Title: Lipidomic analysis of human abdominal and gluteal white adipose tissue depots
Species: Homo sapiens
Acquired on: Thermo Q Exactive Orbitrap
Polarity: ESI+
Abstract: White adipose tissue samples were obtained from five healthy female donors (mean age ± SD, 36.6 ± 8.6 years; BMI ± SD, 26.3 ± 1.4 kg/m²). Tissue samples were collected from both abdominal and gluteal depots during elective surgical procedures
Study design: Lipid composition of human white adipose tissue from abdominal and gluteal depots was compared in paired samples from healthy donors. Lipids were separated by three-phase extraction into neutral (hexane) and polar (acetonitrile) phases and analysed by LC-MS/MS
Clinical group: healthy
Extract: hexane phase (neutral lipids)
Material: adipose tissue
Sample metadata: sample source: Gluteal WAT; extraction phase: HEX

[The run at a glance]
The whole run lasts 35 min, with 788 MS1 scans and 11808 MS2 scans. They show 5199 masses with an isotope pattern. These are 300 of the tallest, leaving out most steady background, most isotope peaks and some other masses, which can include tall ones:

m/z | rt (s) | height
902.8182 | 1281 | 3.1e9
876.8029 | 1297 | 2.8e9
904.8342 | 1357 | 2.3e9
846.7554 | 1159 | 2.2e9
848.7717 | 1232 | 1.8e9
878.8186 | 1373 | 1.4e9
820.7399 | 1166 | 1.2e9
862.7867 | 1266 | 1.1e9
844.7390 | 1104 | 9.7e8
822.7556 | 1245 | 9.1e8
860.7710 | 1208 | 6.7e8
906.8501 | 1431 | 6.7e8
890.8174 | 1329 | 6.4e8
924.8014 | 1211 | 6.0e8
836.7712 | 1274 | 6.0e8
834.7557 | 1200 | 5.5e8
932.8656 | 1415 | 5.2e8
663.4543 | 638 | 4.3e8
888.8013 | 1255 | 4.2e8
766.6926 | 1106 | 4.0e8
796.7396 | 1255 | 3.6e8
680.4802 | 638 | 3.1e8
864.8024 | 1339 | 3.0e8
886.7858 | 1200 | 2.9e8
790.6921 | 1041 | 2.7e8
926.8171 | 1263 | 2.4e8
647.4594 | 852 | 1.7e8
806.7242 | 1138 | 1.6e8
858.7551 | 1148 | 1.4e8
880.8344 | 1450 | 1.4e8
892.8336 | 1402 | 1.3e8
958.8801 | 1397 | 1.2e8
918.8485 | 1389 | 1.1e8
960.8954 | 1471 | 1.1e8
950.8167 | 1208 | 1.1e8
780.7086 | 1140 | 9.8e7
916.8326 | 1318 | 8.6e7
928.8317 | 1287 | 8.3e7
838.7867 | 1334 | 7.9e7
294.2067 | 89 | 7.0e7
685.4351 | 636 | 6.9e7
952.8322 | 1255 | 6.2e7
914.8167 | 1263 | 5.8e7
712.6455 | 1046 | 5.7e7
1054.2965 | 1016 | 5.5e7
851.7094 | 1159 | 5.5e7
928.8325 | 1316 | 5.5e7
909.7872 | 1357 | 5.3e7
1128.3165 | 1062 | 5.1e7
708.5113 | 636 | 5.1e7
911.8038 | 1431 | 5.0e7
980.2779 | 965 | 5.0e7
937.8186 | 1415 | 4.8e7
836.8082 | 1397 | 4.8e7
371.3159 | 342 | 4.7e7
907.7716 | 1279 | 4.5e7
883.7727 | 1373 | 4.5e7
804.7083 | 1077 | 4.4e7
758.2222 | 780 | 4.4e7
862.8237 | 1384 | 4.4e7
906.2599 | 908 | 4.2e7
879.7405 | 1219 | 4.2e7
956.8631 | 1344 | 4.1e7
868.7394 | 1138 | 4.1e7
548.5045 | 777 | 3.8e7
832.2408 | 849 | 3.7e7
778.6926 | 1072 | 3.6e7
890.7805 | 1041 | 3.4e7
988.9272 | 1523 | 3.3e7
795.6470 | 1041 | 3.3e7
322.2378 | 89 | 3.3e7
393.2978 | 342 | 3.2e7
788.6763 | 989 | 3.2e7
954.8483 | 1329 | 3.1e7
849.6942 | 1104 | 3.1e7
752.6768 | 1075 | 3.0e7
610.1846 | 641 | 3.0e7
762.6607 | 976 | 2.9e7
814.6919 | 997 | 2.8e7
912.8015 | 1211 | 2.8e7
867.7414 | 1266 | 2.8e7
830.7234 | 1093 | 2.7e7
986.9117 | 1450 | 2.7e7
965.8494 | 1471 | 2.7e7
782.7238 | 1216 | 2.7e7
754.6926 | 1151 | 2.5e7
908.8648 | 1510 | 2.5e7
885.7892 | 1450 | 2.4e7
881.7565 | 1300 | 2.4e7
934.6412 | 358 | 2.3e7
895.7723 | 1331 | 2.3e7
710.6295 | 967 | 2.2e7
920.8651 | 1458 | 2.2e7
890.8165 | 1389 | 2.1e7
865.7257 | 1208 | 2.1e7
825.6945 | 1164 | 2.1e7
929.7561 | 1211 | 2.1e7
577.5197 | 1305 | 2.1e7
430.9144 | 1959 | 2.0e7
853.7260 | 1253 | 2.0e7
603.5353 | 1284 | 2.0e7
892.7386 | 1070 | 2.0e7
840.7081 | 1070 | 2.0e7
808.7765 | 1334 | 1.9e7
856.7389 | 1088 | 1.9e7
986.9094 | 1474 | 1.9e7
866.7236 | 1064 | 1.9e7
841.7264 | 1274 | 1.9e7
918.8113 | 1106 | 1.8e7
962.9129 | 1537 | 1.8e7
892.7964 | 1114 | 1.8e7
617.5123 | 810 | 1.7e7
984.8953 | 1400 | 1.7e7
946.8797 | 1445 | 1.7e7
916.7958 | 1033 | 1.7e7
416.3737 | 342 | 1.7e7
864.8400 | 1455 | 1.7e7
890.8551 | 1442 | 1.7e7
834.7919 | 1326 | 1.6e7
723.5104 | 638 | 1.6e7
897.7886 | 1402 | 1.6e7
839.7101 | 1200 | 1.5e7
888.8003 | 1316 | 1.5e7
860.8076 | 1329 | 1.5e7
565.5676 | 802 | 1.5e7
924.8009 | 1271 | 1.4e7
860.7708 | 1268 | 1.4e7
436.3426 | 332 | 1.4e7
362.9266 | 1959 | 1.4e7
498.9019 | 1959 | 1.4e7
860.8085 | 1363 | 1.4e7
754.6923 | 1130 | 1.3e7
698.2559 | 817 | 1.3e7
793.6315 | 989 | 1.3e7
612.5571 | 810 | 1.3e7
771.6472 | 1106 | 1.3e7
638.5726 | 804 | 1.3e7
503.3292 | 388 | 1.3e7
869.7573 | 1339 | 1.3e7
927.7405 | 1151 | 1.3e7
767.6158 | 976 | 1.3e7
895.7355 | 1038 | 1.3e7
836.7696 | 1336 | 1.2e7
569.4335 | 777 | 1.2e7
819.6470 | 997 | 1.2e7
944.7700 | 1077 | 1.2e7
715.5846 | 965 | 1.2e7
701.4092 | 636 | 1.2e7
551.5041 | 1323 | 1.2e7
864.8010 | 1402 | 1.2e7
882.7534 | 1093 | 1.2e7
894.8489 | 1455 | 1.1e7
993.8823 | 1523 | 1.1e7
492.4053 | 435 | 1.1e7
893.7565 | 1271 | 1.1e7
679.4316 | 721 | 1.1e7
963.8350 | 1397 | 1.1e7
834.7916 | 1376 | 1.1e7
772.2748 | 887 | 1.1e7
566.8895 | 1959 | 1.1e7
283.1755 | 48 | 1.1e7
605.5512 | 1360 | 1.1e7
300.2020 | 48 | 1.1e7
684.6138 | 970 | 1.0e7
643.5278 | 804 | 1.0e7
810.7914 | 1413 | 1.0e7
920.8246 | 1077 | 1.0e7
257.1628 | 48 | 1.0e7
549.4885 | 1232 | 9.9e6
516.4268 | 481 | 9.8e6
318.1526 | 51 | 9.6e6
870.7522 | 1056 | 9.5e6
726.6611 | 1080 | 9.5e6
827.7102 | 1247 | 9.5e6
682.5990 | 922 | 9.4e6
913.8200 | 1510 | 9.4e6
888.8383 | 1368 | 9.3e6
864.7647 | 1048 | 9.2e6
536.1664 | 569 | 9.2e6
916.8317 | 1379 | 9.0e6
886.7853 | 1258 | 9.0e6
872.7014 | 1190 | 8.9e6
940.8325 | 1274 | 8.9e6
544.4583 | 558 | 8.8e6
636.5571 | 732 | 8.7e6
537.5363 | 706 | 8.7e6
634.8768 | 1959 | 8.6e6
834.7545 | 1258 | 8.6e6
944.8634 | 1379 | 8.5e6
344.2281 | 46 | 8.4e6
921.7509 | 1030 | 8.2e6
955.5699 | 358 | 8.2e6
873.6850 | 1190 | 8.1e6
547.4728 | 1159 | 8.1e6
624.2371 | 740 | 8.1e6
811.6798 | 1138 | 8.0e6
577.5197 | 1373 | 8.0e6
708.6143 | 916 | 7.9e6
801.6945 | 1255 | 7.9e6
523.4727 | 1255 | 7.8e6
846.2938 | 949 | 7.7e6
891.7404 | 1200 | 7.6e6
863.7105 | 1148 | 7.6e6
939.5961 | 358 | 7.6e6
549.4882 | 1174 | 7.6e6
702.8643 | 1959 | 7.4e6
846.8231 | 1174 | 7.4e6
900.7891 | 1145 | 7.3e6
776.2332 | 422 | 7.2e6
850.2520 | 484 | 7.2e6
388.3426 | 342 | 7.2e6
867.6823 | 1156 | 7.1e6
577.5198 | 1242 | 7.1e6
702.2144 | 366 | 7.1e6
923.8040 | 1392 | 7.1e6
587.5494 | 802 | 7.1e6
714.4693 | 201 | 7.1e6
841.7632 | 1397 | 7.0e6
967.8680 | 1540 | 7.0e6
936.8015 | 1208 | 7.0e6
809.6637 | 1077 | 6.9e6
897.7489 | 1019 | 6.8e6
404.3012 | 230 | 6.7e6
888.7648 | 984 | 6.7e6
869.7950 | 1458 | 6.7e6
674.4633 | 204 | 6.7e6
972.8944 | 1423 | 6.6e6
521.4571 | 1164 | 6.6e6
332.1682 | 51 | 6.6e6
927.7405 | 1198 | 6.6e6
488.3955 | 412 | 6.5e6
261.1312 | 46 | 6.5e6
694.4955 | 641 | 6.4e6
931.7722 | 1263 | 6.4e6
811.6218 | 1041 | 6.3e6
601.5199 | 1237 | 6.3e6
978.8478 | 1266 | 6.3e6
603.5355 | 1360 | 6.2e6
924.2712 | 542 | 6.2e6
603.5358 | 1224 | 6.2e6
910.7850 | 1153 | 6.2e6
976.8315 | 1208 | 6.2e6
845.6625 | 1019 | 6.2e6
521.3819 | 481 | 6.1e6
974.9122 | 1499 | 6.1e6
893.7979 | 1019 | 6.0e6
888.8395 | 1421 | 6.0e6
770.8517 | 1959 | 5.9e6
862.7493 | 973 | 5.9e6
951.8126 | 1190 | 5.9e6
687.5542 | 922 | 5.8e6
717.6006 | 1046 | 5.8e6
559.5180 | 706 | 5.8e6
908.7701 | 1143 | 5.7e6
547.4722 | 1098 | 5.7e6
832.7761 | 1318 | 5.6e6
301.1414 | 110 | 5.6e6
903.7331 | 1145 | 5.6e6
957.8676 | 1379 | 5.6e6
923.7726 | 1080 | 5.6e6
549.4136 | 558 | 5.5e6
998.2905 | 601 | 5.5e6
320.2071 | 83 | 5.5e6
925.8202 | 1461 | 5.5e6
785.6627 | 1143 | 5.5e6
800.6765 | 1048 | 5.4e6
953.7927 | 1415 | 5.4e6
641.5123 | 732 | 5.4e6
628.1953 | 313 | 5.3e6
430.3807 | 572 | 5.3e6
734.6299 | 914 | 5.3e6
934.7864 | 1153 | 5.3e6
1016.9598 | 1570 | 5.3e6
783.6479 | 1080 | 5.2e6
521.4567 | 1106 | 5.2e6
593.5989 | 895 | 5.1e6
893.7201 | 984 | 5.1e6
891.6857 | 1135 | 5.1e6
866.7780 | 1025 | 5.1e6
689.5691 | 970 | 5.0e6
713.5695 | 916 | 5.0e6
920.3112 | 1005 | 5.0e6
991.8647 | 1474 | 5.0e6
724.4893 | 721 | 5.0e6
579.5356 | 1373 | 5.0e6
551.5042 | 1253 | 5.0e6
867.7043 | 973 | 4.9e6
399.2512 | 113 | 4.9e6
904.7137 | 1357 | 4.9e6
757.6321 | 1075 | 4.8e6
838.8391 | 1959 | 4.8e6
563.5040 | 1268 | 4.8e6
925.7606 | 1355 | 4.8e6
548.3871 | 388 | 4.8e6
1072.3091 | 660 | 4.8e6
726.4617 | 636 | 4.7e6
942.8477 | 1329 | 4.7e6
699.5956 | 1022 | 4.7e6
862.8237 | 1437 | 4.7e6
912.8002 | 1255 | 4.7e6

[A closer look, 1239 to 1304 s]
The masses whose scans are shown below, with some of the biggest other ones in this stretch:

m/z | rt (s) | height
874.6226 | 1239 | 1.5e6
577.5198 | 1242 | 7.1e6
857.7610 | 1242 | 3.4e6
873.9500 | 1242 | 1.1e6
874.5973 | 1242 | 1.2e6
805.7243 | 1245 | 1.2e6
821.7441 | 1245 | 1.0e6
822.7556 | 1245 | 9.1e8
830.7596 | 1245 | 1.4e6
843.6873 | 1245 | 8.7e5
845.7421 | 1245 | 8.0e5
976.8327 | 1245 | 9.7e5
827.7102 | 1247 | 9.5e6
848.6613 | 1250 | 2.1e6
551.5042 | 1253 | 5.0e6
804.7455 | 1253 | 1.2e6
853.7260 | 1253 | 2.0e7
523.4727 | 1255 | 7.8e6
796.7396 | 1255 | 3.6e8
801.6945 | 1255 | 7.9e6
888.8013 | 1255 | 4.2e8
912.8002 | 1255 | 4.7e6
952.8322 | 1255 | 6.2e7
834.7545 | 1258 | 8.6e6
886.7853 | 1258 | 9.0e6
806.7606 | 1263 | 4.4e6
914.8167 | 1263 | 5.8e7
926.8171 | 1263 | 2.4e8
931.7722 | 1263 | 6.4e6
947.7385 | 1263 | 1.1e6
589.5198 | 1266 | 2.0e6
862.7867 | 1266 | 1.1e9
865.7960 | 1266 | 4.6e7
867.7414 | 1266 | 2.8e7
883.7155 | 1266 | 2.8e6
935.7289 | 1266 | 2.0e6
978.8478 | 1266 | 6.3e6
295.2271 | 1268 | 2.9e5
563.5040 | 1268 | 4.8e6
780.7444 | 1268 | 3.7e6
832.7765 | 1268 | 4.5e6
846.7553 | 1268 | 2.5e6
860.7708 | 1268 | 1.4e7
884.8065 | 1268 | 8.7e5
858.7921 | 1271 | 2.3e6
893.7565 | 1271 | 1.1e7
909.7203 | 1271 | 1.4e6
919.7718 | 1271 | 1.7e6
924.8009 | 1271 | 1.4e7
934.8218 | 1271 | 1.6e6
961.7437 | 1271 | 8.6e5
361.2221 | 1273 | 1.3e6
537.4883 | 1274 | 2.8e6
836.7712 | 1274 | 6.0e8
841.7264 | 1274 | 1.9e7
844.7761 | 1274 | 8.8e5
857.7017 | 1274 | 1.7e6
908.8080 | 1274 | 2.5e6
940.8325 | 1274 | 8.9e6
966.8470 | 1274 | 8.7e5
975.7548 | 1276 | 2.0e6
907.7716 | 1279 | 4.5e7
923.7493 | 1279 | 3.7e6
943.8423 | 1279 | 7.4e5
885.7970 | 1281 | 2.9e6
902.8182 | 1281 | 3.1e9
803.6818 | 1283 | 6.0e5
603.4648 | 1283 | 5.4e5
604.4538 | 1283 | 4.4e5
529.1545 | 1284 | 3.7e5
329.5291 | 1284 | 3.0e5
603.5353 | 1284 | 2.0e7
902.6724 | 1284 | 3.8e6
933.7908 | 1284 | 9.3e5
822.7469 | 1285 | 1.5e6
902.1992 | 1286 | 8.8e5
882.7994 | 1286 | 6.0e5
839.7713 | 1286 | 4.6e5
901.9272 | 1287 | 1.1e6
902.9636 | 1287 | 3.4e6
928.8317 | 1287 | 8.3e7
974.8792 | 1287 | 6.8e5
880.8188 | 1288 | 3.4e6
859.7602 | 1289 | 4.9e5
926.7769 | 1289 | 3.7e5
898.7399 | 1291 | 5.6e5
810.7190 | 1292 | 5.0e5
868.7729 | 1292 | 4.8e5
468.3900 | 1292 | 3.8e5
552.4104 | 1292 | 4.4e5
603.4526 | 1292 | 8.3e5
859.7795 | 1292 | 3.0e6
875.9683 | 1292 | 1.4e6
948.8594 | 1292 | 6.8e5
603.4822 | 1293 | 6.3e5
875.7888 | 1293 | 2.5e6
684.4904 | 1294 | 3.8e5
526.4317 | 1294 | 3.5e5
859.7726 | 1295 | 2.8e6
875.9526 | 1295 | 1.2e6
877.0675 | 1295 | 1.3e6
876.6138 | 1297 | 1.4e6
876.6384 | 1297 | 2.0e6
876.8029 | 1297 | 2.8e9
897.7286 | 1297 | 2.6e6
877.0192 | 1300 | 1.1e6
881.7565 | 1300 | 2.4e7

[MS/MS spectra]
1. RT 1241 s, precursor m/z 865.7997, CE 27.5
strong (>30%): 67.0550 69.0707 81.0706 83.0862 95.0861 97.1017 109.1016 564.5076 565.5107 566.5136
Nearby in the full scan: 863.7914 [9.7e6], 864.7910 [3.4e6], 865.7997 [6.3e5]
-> Ion formula C53H105N2O6+; adduct and structure open. Another ion of the same compound would help confirm this. Confidence 0.92.
Peaks:
  67.0550 = C5H7+
  69.0707 = C5H9+
  81.0706 = C6H9+
  83.0862 = C6H11+
  95.0861 = C7H11+
  97.1017 = C7H13+
  109.1016 = C8H13+

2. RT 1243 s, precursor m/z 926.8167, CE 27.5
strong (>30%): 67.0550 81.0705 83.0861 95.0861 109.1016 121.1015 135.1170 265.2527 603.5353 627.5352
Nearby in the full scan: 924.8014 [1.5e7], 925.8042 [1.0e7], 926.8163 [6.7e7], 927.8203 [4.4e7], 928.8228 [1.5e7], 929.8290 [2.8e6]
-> triacylglycerol; TG 56:5; C59H104O6; [M+NH4]+.
Peaks:
  67.0550 = C5H7+
  81.0705 = C6H9+
  83.0861 = C6H11+
  95.0861 = C7H11+
  109.1016 = C8H13+
  603.5353 = C39H71O4+
  627.5352 = C41H71O4+

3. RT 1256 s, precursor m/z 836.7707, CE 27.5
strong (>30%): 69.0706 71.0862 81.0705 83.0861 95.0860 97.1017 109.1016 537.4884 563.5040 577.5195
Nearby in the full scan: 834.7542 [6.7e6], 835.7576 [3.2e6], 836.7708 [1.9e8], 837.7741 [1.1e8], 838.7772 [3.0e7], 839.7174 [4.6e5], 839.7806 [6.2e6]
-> Level 3: TG 49:1 | C52H98O6 | [M+NH4]+.
Peaks:
  69.0706 = C5H9+
  71.0862 = C5H11+
  81.0705 = C6H9+
  83.0861 = C6H11+
  95.0860 = C7H11+
  97.1017 = C7H13+
  109.1016 = C8H13+
  537.4884 = C34H65O4+
  563.5040 = C36H67O4+
  577.5195 = C37H69O4+

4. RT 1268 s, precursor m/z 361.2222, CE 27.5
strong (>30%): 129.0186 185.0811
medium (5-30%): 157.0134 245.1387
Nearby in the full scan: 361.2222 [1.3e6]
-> Level 2: Tributyl citrate | C18H32O7 | [M+H]+ | CCCCOC(=O)CC(O)(CC(=O)OCCCC)C(=O)OCCCC. Compound class: Carboxylic acids and derivatives.
Peaks:
  129.0186 = C5H5O4+
  157.0134 = C6H5O5+
  185.0811 = C9H13O4+

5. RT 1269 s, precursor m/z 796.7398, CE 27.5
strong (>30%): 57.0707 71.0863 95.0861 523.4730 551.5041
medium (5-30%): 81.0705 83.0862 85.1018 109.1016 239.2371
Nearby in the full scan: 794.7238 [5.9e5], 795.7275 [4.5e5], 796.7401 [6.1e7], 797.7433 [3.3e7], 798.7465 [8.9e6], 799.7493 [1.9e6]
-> triacylglycerol; TG 46:0; C49H94O6; [M+NH4]+.
Peaks:
  57.0707 = C4H9+
  71.0863 = C5H11+
  81.0705 = C6H9+
  83.0862 = C6H11+
  85.1018 = C6H13+
  95.0861 = C7H11+
  109.1016 = C8H13+
  239.2371 = C16H31O+
  523.4730 = C33H63O4+
  551.5041 = C35H67O4+

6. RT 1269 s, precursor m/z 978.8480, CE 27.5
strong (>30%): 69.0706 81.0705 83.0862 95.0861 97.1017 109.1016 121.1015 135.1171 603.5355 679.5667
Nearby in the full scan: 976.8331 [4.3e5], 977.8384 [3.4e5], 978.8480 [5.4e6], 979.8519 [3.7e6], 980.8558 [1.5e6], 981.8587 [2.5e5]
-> [M+NH4]+ of TG 60:7, C63H108O6 (rule-based lipid annotation).
Peaks:
  69.0706 = C5H9+
  81.0705 = C6H9+
  83.0862 = C6H11+
  95.0861 = C7H11+
  97.1017 = C7H13+
  109.1016 = C8H13+
  603.5355 = C39H71O4+
  679.5667 = C45H75O4+

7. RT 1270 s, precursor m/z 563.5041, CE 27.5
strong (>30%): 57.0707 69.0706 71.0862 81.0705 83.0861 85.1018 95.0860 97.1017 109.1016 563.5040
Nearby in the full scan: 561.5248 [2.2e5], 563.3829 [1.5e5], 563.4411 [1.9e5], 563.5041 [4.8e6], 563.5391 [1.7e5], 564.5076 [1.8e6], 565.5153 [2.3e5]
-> Ion formula C36H67O4+; adduct and structure open. Confidence 0.99. Likely class: Glycerolipids.
Peaks:
  57.0707 = C4H9+
  69.0706 = C5H9+
  71.0862 = C5H11+
  81.0705 = C6H9+
  83.0861 = C6H11+
  85.1018 = C6H13+
  95.0860 = C7H11+
  97.1017 = C7H13+
  109.1016 = C8H13+
  563.5040 = C36H67O4+ precursor

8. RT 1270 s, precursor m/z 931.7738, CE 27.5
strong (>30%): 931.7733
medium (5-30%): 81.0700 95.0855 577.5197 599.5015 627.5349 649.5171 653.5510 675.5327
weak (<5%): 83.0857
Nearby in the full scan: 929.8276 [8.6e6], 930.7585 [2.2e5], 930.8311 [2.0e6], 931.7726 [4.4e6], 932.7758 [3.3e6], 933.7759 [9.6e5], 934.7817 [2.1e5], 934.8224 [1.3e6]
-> This mass peaks at the same time as that of scan 2, and the two masses fit one molecule, C59H104O6, as [M+NH4]+ there and [M+Na]+ here. So this ion is probably C59H104NaO6+.
Peaks:
  81.0700 = C6H9+
  83.0857 = C6H11+
  95.0855 = C7H11+
  599.5015 = C37H68NaO4+
  627.5349 = C39H72NaO4+
  649.5171 = C41H70NaO4+
  931.7733 = C59H104NaO6+ precursor

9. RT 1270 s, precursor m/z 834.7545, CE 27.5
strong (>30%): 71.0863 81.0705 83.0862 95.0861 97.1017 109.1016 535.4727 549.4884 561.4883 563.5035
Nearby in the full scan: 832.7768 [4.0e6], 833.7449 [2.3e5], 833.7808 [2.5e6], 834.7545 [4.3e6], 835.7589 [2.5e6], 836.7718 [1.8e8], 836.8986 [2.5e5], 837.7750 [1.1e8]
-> triacylglycerol; TG 49:2; C52H96O6; [M+NH4]+. Only the total of carbons and double bonds is known.
Peaks:
  71.0863 = C5H11+
  81.0705 = C6H9+
  83.0862 = C6H11+
  95.0861 = C7H11+
  97.1017 = C7H13+
  109.1016 = C8H13+
  535.4727 = C34H63O4+
  549.4884 = C35H65O4+
  561.4883 = C36H65O4+

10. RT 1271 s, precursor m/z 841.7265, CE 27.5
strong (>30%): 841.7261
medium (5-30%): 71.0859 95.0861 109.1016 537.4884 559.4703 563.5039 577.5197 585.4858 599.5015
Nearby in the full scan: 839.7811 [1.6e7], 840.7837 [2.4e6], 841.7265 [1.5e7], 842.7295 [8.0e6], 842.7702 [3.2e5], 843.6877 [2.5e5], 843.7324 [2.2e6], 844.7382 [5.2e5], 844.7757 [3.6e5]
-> This mass peaks at the same time as that of scan 3, and together they fit one molecule, C52H98O6, as [M+NH4]+ there and [M+Na]+ here. That would make the ion C52H98NaO6+.
Peaks:
  71.0859 = C5H11+
  95.0861 = C7H11+
  109.1016 = C8H13+
  559.4703 = C34H64NaO4+
  585.4858 = C36H66NaO4+
  599.5015 = C37H68NaO4+
  841.7261 = C52H98NaO6+ precursor

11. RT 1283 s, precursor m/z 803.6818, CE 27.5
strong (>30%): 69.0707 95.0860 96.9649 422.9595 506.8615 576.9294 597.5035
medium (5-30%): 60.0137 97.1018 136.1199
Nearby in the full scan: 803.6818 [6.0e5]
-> By mass alone: 97.1018 C7H13+, 95.0860 C7H11+, 69.0707 C5H9+. Formula: undetermined. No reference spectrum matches.

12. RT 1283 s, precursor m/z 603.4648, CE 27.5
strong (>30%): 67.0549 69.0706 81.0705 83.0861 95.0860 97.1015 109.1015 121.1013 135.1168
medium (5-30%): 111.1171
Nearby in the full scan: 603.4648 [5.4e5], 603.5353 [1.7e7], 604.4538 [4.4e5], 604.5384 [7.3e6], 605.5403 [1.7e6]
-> By mass alone: 111.1171 C8H15+, 109.1015 C8H13+, 97.1015 C7H13+, 95.0860 C7H11+, 83.0861 C6H11+, 81.0705 C6H9+, 69.0706 C5H9+, 67.0549 C5H7+. Formula: undetermined. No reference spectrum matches. The spectrum may be mixed.

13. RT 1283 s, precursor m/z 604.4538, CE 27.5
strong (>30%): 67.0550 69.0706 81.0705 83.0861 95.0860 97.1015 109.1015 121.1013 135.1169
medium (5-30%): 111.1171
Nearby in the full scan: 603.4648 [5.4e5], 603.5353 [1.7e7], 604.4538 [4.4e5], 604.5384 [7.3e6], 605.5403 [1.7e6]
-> By mass alone: 111.1171 C8H15+, 109.1015 C8H13+, 97.1015 C7H13+, 95.0860 C7H11+, 83.0861 C6H11+, 81.0705 C6H9+, 69.0706 C5H9+, 67.0550 C5H7+. Candidate ion formulas, none certain: C31H62N3O8+ 0.10. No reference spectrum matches. The spectrum may be mixed.

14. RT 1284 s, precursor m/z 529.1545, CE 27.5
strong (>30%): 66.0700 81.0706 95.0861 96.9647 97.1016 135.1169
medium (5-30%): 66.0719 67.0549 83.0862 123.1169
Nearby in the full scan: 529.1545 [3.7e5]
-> By mass alone: 97.1016 C7H13+, 95.0861 C7H11+, 83.0862 C6H11+, 81.0706 C6H9+, 67.0549 C5H7+. Formula: undetermined. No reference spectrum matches.

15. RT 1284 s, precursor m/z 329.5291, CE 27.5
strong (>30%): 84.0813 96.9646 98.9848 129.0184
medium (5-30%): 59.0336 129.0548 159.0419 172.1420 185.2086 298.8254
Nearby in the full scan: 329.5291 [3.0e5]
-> By mass alone: 129.0548 C6H9O3+, 84.0813 C5H10N+. Possible markers: 84.0813 (lysine or pipecolate immonium). Formula: undetermined. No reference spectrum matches.

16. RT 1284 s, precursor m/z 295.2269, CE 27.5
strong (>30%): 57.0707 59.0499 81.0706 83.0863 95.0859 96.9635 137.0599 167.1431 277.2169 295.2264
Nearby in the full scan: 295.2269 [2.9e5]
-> C18H31O3+; most likely C18H30O3 as [M+H]+. No structure assigned. Confidence 0.80.
Peaks:
  57.0707 = C4H9+
  59.0499 = C3H7O+
  81.0706 = C6H9+
  83.0863 = C6H11+
  95.0859 = C7H11+
  137.0599 = C8H9O2+
  167.1431 = C11H19O+
  277.2169 = C18H29O2+
  295.2264 = C18H31O3+ precursor
Chance of each structure for C18H30O3 [M+H]+:
  0.06 Plakortoxide B, CCCCC(CC)CC1(CC)OC1C1(CC)C=CC(=O)O1
  0.94 none of these

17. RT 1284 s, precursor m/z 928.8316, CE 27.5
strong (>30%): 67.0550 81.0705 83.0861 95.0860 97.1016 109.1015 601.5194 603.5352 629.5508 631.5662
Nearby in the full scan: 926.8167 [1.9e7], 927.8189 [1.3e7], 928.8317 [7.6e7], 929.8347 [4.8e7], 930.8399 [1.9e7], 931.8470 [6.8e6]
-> Level 3: TG 56:4 | C59H106O6 | [M+NH4]+.
Peaks:
  67.0550 = C5H7+
  81.0705 = C6H9+
  83.0861 = C6H11+
  95.0860 = C7H11+
  97.1016 = C7H13+
  109.1015 = C8H13+
  601.5194 = C39H69O4+
  603.5352 = C39H71O4+
  629.5508 = C41H73O4+

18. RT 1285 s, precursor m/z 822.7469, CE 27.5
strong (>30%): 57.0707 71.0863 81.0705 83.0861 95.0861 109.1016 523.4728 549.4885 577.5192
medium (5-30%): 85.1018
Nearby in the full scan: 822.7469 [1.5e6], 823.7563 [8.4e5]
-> Best ion formula, uncertain: C51H98NO6+.

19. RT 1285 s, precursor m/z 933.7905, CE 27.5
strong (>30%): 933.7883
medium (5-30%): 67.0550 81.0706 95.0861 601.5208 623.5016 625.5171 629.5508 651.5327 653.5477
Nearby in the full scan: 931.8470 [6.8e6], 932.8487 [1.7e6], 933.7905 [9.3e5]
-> Comes out with scan 17, and the two masses fit one molecule, C59H106O6, as [M+NH4]+ there and [M+Na]+ here. So this ion is probably C59H106NaO6+.
Peaks:
  67.0550 = C5H7+
  81.0706 = C6H9+
  95.0861 = C7H11+
  623.5016 = C39H68NaO4+
  625.5171 = C39H70NaO4+
  933.7883 = C59H106NaO6+ precursor

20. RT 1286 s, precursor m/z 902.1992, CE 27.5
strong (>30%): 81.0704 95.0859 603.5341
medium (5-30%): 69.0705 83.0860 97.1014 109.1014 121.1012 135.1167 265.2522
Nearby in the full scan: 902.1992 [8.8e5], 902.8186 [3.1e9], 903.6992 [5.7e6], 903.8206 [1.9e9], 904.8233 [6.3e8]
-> By mass alone: 109.1014 C8H13+, 97.1014 C7H13+, 95.0859 C7H11+, 83.0860 C6H11+, 81.0704 C6H9+, 69.0705 C5H9+. Formula: undetermined. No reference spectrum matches. The spectrum may be mixed.

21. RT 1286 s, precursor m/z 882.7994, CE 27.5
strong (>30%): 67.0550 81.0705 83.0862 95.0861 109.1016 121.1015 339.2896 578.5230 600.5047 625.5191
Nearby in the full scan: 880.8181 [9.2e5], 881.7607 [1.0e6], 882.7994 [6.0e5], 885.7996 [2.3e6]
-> By mass alone: 109.1016 C8H13+, 95.0861 C7H11+, 83.0862 C6H11+, 81.0705 C6H9+, 67.0550 C5H7+. Formula: undetermined. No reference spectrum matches.

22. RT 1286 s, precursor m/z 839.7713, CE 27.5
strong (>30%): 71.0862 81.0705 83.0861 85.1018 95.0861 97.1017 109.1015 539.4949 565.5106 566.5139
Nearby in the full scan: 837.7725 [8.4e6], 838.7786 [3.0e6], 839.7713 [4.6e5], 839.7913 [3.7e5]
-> By mass alone: 109.1015 C8H13+, 97.1017 C7H13+, 95.0861 C7H11+, 85.1018 C6H13+, 83.0861 C6H11+, 81.0705 C6H9+, 71.0862 C5H11+. Formula: undetermined. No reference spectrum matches.

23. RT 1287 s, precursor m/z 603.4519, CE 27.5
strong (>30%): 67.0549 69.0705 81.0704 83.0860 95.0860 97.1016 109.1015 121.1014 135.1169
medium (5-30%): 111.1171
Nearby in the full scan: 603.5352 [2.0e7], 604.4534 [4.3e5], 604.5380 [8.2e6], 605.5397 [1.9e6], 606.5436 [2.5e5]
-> By mass alone: 111.1171 C8H15+, 109.1015 C8H13+, 97.1016 C7H13+, 95.0860 C7H11+, 83.0860 C6H11+, 81.0704 C6H9+, 69.0705 C5H9+, 67.0549 C5H7+. Formula: undetermined. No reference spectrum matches. The spectrum may be mixed.

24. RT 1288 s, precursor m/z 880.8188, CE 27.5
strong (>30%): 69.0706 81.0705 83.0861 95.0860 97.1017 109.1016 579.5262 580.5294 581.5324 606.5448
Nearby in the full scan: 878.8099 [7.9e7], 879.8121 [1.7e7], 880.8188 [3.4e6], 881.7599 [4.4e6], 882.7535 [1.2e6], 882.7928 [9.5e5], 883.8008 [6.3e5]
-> By mass alone: 109.1016 C8H13+, 97.1017 C7H13+, 95.0860 C7H11+, 83.0861 C6H11+, 81.0705 C6H9+, 69.0706 C5H9+. Formula: undetermined. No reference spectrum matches.

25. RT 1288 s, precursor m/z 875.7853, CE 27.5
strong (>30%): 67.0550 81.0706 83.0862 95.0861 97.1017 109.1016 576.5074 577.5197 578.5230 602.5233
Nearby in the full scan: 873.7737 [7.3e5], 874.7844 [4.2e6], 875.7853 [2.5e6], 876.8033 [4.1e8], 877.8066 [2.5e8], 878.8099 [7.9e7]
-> Level 4: C54H99NO6 | [M+NH4]+.
Peaks:
  67.0550 = C5H7+
  81.0706 = C6H9+
  83.0862 = C6H11+
  95.0861 = C7H11+
  97.1017 = C7H13+
  109.1016 = C8H13+

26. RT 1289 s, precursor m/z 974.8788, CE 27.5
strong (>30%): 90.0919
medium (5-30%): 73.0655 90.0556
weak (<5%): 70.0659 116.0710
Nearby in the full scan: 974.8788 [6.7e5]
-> By mass alone: 90.0919 C4H12NO+, 90.0556 C3H8NO2+, 73.0655 C4H9O+. Formula: undetermined. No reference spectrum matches.

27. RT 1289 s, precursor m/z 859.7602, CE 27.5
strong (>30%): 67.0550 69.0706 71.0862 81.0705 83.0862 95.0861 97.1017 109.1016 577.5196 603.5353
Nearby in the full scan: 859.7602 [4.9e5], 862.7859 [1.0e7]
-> By mass alone: 109.1016 C8H13+, 97.1017 C7H13+, 95.0861 C7H11+, 83.0862 C6H11+, 81.0705 C6H9+, 71.0862 C5H11+, 69.0706 C5H9+, 67.0550 C5H7+. Formula: undetermined. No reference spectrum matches.

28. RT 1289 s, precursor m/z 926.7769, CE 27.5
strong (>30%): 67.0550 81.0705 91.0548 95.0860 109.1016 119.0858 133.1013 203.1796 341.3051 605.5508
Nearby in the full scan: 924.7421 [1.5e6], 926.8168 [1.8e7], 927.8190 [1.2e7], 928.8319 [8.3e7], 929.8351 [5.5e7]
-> By mass alone: 133.1013 C10H13+, 119.0858 C9H11+, 109.1016 C8H13+, 95.0860 C7H11+, 91.0548 C7H7+, 81.0705 C6H9+, 67.0550 C5H7+. Possible markers: 91.0548 (benzyl or tropylium). Formula: undetermined. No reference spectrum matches. The spectrum may be mixed.

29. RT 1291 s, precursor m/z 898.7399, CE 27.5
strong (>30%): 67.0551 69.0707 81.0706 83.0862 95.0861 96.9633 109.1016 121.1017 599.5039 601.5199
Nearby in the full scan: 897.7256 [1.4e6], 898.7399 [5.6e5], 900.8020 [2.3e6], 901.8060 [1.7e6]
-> By mass alone: 109.1016 C8H13+, 95.0861 C7H11+, 83.0862 C6H11+, 81.0706 C6H9+, 69.0707 C5H9+, 67.0551 C5H7+. Formula: undetermined. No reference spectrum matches.

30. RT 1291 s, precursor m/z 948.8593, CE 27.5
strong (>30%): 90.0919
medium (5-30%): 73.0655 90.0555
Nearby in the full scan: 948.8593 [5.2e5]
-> By mass alone: 90.0919 C4H12NO+, 90.0555 C3H8NO2+, 73.0655 C4H9O+. Formula: undetermined. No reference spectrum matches.

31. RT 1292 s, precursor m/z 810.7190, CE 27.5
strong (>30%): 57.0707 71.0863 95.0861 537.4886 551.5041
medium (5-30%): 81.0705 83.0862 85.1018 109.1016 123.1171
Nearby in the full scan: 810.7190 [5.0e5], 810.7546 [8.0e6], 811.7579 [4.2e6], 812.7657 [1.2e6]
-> By mass alone: 109.1016 C8H13+, 95.0861 C7H11+, 85.1018 C6H13+, 83.0862 C6H11+, 81.0705 C6H9+, 71.0863 C5H11+. Formula: undetermined. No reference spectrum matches. The spectrum may be mixed.

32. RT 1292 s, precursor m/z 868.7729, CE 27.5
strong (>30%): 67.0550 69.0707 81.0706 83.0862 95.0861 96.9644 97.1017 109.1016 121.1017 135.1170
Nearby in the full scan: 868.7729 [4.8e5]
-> Best ion formula, uncertain: C56H102NO5+. Another ion of the same compound would help confirm this. Confidence 0.62.
Peaks:
  67.0550 = C5H7+
  69.0707 = C5H9+
  81.0706 = C6H9+
  83.0862 = C6H11+
  95.0861 = C7H11+
  97.1017 = C7H13+
  109.1016 = C8H13+

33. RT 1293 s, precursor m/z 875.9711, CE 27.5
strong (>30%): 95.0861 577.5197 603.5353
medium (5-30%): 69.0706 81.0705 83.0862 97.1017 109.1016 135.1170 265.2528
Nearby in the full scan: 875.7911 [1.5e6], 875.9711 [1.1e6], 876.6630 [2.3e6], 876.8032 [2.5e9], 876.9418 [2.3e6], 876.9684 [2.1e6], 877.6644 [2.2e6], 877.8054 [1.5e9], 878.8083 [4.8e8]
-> By mass alone: 109.1016 C8H13+, 97.1017 C7H13+, 95.0861 C7H11+, 83.0862 C6H11+, 81.0705 C6H9+, 69.0706 C5H9+. Formula: undetermined. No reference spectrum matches. The spectrum may be mixed.

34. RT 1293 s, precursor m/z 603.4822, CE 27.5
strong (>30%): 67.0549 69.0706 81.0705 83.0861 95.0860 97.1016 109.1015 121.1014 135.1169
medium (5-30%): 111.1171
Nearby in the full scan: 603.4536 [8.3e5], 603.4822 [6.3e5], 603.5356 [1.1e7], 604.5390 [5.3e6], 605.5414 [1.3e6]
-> By mass alone: 111.1171 C8H15+, 109.1015 C8H13+, 97.1016 C7H13+, 95.0860 C7H11+, 83.0861 C6H11+, 81.0705 C6H9+, 69.0706 C5H9+, 67.0549 C5H7+. Candidate ion formulas, none certain: C34H67O8+ 0.44. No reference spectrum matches. The spectrum may be mixed.

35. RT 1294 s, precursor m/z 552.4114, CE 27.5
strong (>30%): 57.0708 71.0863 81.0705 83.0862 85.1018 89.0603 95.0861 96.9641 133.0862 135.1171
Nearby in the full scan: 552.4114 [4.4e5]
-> Best ion formula, uncertain: C28H58NO9+. Confidence 0.64.
Peaks:
  57.0708 = C4H9+
  71.0863 = C5H11+
  81.0705 = C6H9+
  83.0862 = C6H11+
  85.1018 = C6H13+
  89.0603 = C4H9O2+
  95.0861 = C7H11+
  133.0862 = C6H13O3+

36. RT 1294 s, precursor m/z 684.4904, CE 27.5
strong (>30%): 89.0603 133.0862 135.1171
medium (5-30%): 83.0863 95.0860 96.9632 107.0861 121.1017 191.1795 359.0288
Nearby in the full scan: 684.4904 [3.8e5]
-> Best ion formula, uncertain: C34H70NO12+. Confidence 0.70.
Peaks:
  83.0863 = C6H11+
  89.0603 = C4H9O2+
  95.0860 = C7H11+
  107.0861 = C8H11+
  133.0862 = C6H13O3+
  191.1795 = C14H23+
Chance of each structure for C34H66O12 [M+NH4]+:
  0.20 CC(C)CC(C)(C#CC(C)(CC(C)C)OCCOCCOCCOCCOCCO)OCCOCCOCCOCCOCCO
  0.80 none of these

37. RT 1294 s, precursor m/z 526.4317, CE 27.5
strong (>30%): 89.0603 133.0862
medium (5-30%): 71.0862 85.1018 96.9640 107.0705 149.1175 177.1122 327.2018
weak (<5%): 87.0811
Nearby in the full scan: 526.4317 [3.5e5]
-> C27H60NO8+; most likely C27H56O8 as [M+NH4]+. No structure assigned. Confidence 0.88. Likely class: Organooxygen compounds.
Peaks:
  71.0862 = C5H11+
  85.1018 = C6H13+
  87.0811 = C5H11O+
  107.0705 = C4H11O3+
  149.1175 = C7H17O3+
  327.2018 = C14H31O8+
Chance of each structure for C27H56O8 [M+NH4]+:
  0.23 CCCCCCCCCCCCCOCCOCCOCCOCCOCCOCCOCCO
  0.07 CC(C)CCCCCCCCCCOCCOCCOCCOCCOCCOCCOCCO
  0.04 CCCCCCCCCCCC(C)OCCOCCOCCOCCOCCOCCOCCO (in silico)
  0.66 none of these

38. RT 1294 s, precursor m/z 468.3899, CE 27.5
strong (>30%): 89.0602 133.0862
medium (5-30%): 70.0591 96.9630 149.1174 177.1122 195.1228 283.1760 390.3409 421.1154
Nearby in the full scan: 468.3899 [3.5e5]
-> [M+NH4]+ of C24H50O7; a weak lead is Hexaethylene glycol monododecyl ether, CCCCCCCCCCCCOCCOCCOCCOCCOCCOCCO or something close to it. Confidence 0.51. Likely class: Organooxygen compounds.
Peaks:
  149.1174 = C7H17O3+
  195.1228 = C8H19O5+
  283.1760 = C12H27O7+
Chance of each structure for C24H50O7 [M+NH4]+:
  0.28 Hexaethylene glycol monododecyl ether, CCCCCCCCCCCCOCCOCCOCCOCCOCCOCCO
  0.03 CCCCCCCCCCC(C)OCCOCCOCCOCCOCCOCCO (in silico)
  0.69 none of these

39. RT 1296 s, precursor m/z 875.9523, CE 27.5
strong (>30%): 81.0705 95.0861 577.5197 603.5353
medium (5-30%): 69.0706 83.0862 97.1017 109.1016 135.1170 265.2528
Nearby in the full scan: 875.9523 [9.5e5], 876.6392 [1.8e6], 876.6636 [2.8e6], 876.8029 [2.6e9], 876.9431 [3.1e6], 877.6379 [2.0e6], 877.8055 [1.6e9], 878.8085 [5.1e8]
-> By mass alone: 109.1016 C8H13+, 97.1017 C7H13+, 95.0861 C7H11+, 83.0862 C6H11+, 81.0705 C6H9+, 69.0706 C5H9+. Formula: undetermined. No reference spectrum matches. The spectrum may be mixed.

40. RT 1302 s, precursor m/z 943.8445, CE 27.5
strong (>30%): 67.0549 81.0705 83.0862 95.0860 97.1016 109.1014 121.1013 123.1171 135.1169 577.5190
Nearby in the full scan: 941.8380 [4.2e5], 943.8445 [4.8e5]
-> Ion formula C59H111N2O6+; adduct and structure open. Another ion of the same compound would help confirm this. Confidence 0.98.
Peaks:
  67.0549 = C5H7+
  81.0705 = C6H9+
  83.0862 = C6H11+
  95.0860 = C7H11+
  97.1016 = C7H13+
  109.1014 = C8H13+
  577.5190 = C32H69N2O6+

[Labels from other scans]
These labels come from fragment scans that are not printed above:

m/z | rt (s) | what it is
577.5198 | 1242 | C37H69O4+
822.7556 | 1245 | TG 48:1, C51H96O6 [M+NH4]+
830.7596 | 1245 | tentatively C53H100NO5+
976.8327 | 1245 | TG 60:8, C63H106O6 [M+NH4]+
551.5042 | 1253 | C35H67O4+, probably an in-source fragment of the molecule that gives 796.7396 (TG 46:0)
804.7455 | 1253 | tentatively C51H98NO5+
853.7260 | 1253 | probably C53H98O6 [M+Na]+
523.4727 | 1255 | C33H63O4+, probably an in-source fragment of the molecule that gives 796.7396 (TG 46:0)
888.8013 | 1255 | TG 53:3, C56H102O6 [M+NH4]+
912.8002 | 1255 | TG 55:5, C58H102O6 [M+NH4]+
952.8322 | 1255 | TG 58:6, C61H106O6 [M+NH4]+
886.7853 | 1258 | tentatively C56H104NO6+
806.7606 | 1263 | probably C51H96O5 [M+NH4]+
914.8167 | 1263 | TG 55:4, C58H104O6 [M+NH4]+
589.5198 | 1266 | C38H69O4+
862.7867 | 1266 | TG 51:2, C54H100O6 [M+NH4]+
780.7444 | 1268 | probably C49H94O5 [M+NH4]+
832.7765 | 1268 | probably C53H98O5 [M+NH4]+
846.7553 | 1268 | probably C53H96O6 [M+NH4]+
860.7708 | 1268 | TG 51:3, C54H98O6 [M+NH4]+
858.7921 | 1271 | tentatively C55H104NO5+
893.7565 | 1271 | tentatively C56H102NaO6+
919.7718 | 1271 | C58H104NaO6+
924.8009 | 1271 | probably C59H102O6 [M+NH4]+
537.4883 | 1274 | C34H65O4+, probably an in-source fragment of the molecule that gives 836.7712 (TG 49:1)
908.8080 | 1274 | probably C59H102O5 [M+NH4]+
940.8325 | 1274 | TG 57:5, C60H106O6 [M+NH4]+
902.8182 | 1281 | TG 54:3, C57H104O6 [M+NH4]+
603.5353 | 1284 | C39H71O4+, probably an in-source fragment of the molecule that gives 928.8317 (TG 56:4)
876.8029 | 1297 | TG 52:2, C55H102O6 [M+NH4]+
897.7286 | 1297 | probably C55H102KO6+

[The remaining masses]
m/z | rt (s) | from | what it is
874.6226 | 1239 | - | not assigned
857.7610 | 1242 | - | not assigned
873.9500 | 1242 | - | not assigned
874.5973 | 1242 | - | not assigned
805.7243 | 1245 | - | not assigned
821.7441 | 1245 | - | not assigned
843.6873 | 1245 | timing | probably [M+K]+ of the molecule that gives 822.7556 (TG 48:1)
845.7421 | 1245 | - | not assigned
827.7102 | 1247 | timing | probably [M+Na]+ of the molecule that gives 822.7556 (TG 48:1)
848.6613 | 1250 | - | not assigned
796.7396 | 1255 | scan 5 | TG 46:0, C49H94O6 [M+NH4]+
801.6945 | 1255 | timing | probably [M+Na]+ of the molecule that gives 796.7396 (TG 46:0)
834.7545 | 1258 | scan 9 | TG 49:2, C52H96O6 [M+NH4]+
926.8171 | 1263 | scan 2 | TG 56:5, C59H104O6 [M+NH4]+
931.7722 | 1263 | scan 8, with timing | probably [M+Na]+ of the molecule that gives 926.8171 (TG 56:5)
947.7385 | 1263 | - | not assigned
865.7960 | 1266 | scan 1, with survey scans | probably an isotope peak of 862.7867, and not the ion that its scan alone suggests
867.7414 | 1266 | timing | probably [M+Na]+ of the molecule that gives 862.7867 (TG 51:2)
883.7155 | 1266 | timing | probably [M+K]+ of the molecule that gives 862.7867 (TG 51:2)
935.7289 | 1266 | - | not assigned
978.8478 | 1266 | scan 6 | TG 60:7, C63H108O6 [M+NH4]+
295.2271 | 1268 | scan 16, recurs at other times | probably C18H30O3 [M+H]+ (perhaps background, or a peak's tail)
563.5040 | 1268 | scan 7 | C36H67O4+
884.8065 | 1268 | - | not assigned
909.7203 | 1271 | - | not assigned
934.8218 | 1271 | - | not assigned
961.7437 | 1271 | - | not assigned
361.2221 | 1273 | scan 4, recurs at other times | putatively Tributyl citrate, C18H32O7 [M+H]+, usually a lab contaminant (perhaps background, or a peak's tail)
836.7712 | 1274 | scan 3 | TG 49:1, C52H98O6 [M+NH4]+
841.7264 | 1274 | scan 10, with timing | probably [M+Na]+ of the molecule that gives 836.7712 (TG 49:1)
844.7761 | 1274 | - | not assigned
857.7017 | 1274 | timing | probably [M+K]+ of the molecule that gives 836.7712 (TG 49:1)
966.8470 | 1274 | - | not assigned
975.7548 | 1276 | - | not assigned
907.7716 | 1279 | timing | probably [M+Na]+ of the molecule that gives 902.8182 (TG 54:3)
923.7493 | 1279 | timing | probably [M+K]+ of the molecule that gives 902.8182 (TG 54:3)
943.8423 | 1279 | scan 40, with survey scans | probably an isotope peak of 940.8325, and not the ion that its scan alone suggests
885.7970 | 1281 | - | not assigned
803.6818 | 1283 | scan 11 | not assigned
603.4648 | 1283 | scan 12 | not assigned
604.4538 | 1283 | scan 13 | not assigned
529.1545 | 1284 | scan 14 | not assigned
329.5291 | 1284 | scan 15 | not assigned
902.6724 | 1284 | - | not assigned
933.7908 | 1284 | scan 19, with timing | probably [M+Na]+ of the molecule that gives 928.8317 (TG 56:4)
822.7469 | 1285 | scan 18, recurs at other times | perhaps an isotope peak of C51H98NO6+ (perhaps background, or a peak's tail)
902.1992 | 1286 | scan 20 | not assigned
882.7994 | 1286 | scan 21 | not assigned
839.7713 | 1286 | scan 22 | not assigned
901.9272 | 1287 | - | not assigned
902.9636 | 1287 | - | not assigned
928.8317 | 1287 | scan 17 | TG 56:4, C59H106O6 [M+NH4]+
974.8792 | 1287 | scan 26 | not assigned
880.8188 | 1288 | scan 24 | not assigned
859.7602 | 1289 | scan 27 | not assigned
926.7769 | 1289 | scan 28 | not assigned
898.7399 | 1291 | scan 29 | not assigned
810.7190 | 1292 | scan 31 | not assigned
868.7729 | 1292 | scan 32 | tentatively C56H102NO5+
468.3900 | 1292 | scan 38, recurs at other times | tentatively Hexaethylene glycol monododecyl ether or an isomer, C24H50O7 [M+NH4]+, usually a lab contaminant (perhaps background, or a peak's tail)
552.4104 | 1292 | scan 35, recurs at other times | tentatively C28H58NO9+ (perhaps background, or a peak's tail)
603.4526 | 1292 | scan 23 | not assigned
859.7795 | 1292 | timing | probably [M+H]+ of the molecule that gives 876.8029 (TG 52:2)
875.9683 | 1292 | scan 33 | not assigned
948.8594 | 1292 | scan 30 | not assigned
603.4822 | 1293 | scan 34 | not assigned
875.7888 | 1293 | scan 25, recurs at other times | probably C54H99NO6 [M+NH4]+ (perhaps background, or a peak's tail)
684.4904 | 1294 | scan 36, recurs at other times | tentatively C34H70NO12+ (perhaps background, or a peak's tail)
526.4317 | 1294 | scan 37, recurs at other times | probably C27H56O8 [M+NH4]+ (perhaps background, or a peak's tail)
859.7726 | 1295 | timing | probably [M+H]+ of the molecule that gives 897.7286 (C55H102O6)
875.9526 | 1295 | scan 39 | not assigned
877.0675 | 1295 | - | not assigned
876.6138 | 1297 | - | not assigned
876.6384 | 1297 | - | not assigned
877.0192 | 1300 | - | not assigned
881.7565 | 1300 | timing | probably [M+Na]+ of the molecule that gives 876.8029 (TG 52:2)

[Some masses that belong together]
- At 1245 s, 3 masses probably come from one molecule, TG 48:1 (C51H96O6): 822.7556 [M+NH4]+, 827.7102 [M+Na]+ and 843.6873 [M+K]+.
- At 1255 s, 4 masses probably come from one molecule, TG 46:0 (C49H94O6): 796.7396 [M+NH4]+, 801.6945 [M+Na]+, 523.4727 fragment and 551.5042 fragment.
- At 1263 s, 2 masses probably come from one molecule, TG 56:5 (C59H104O6): 926.8171 [M+NH4]+ and 931.7722 [M+Na]+.
- At 1266 s, 3 masses probably come from one molecule, TG 51:2 (C54H100O6): 862.7867 [M+NH4]+, 867.7414 [M+Na]+ and 883.7155 [M+K]+.
- At 1274 s, 4 masses probably come from one molecule, TG 49:1 (C52H98O6): 836.7712 [M+NH4]+, 841.7264 [M+Na]+, 857.7017 [M+K]+ and 537.4883 fragment.
- At 1281 s, 3 masses probably come from one molecule, TG 54:3 (C57H104O6): 902.8182 [M+NH4]+, 907.7716 [M+Na]+ and 923.7493 [M+K]+.
- At 1287 s, 3 masses probably come from one molecule, TG 56:4 (C59H106O6): 928.8317 [M+NH4]+, 933.7908 [M+Na]+ and 603.5353 fragment.
- At 1297 s, 3 masses probably come from one molecule, TG 52:2 (C55H102O6): 876.8029 [M+NH4]+, 859.7795 [M+H]+ and 881.7565 [M+Na]+.
- At 1297 s, 2 masses probably come from one molecule, C55H102O6: 897.7286 [M+K]+ and 859.7726 [M+H]+.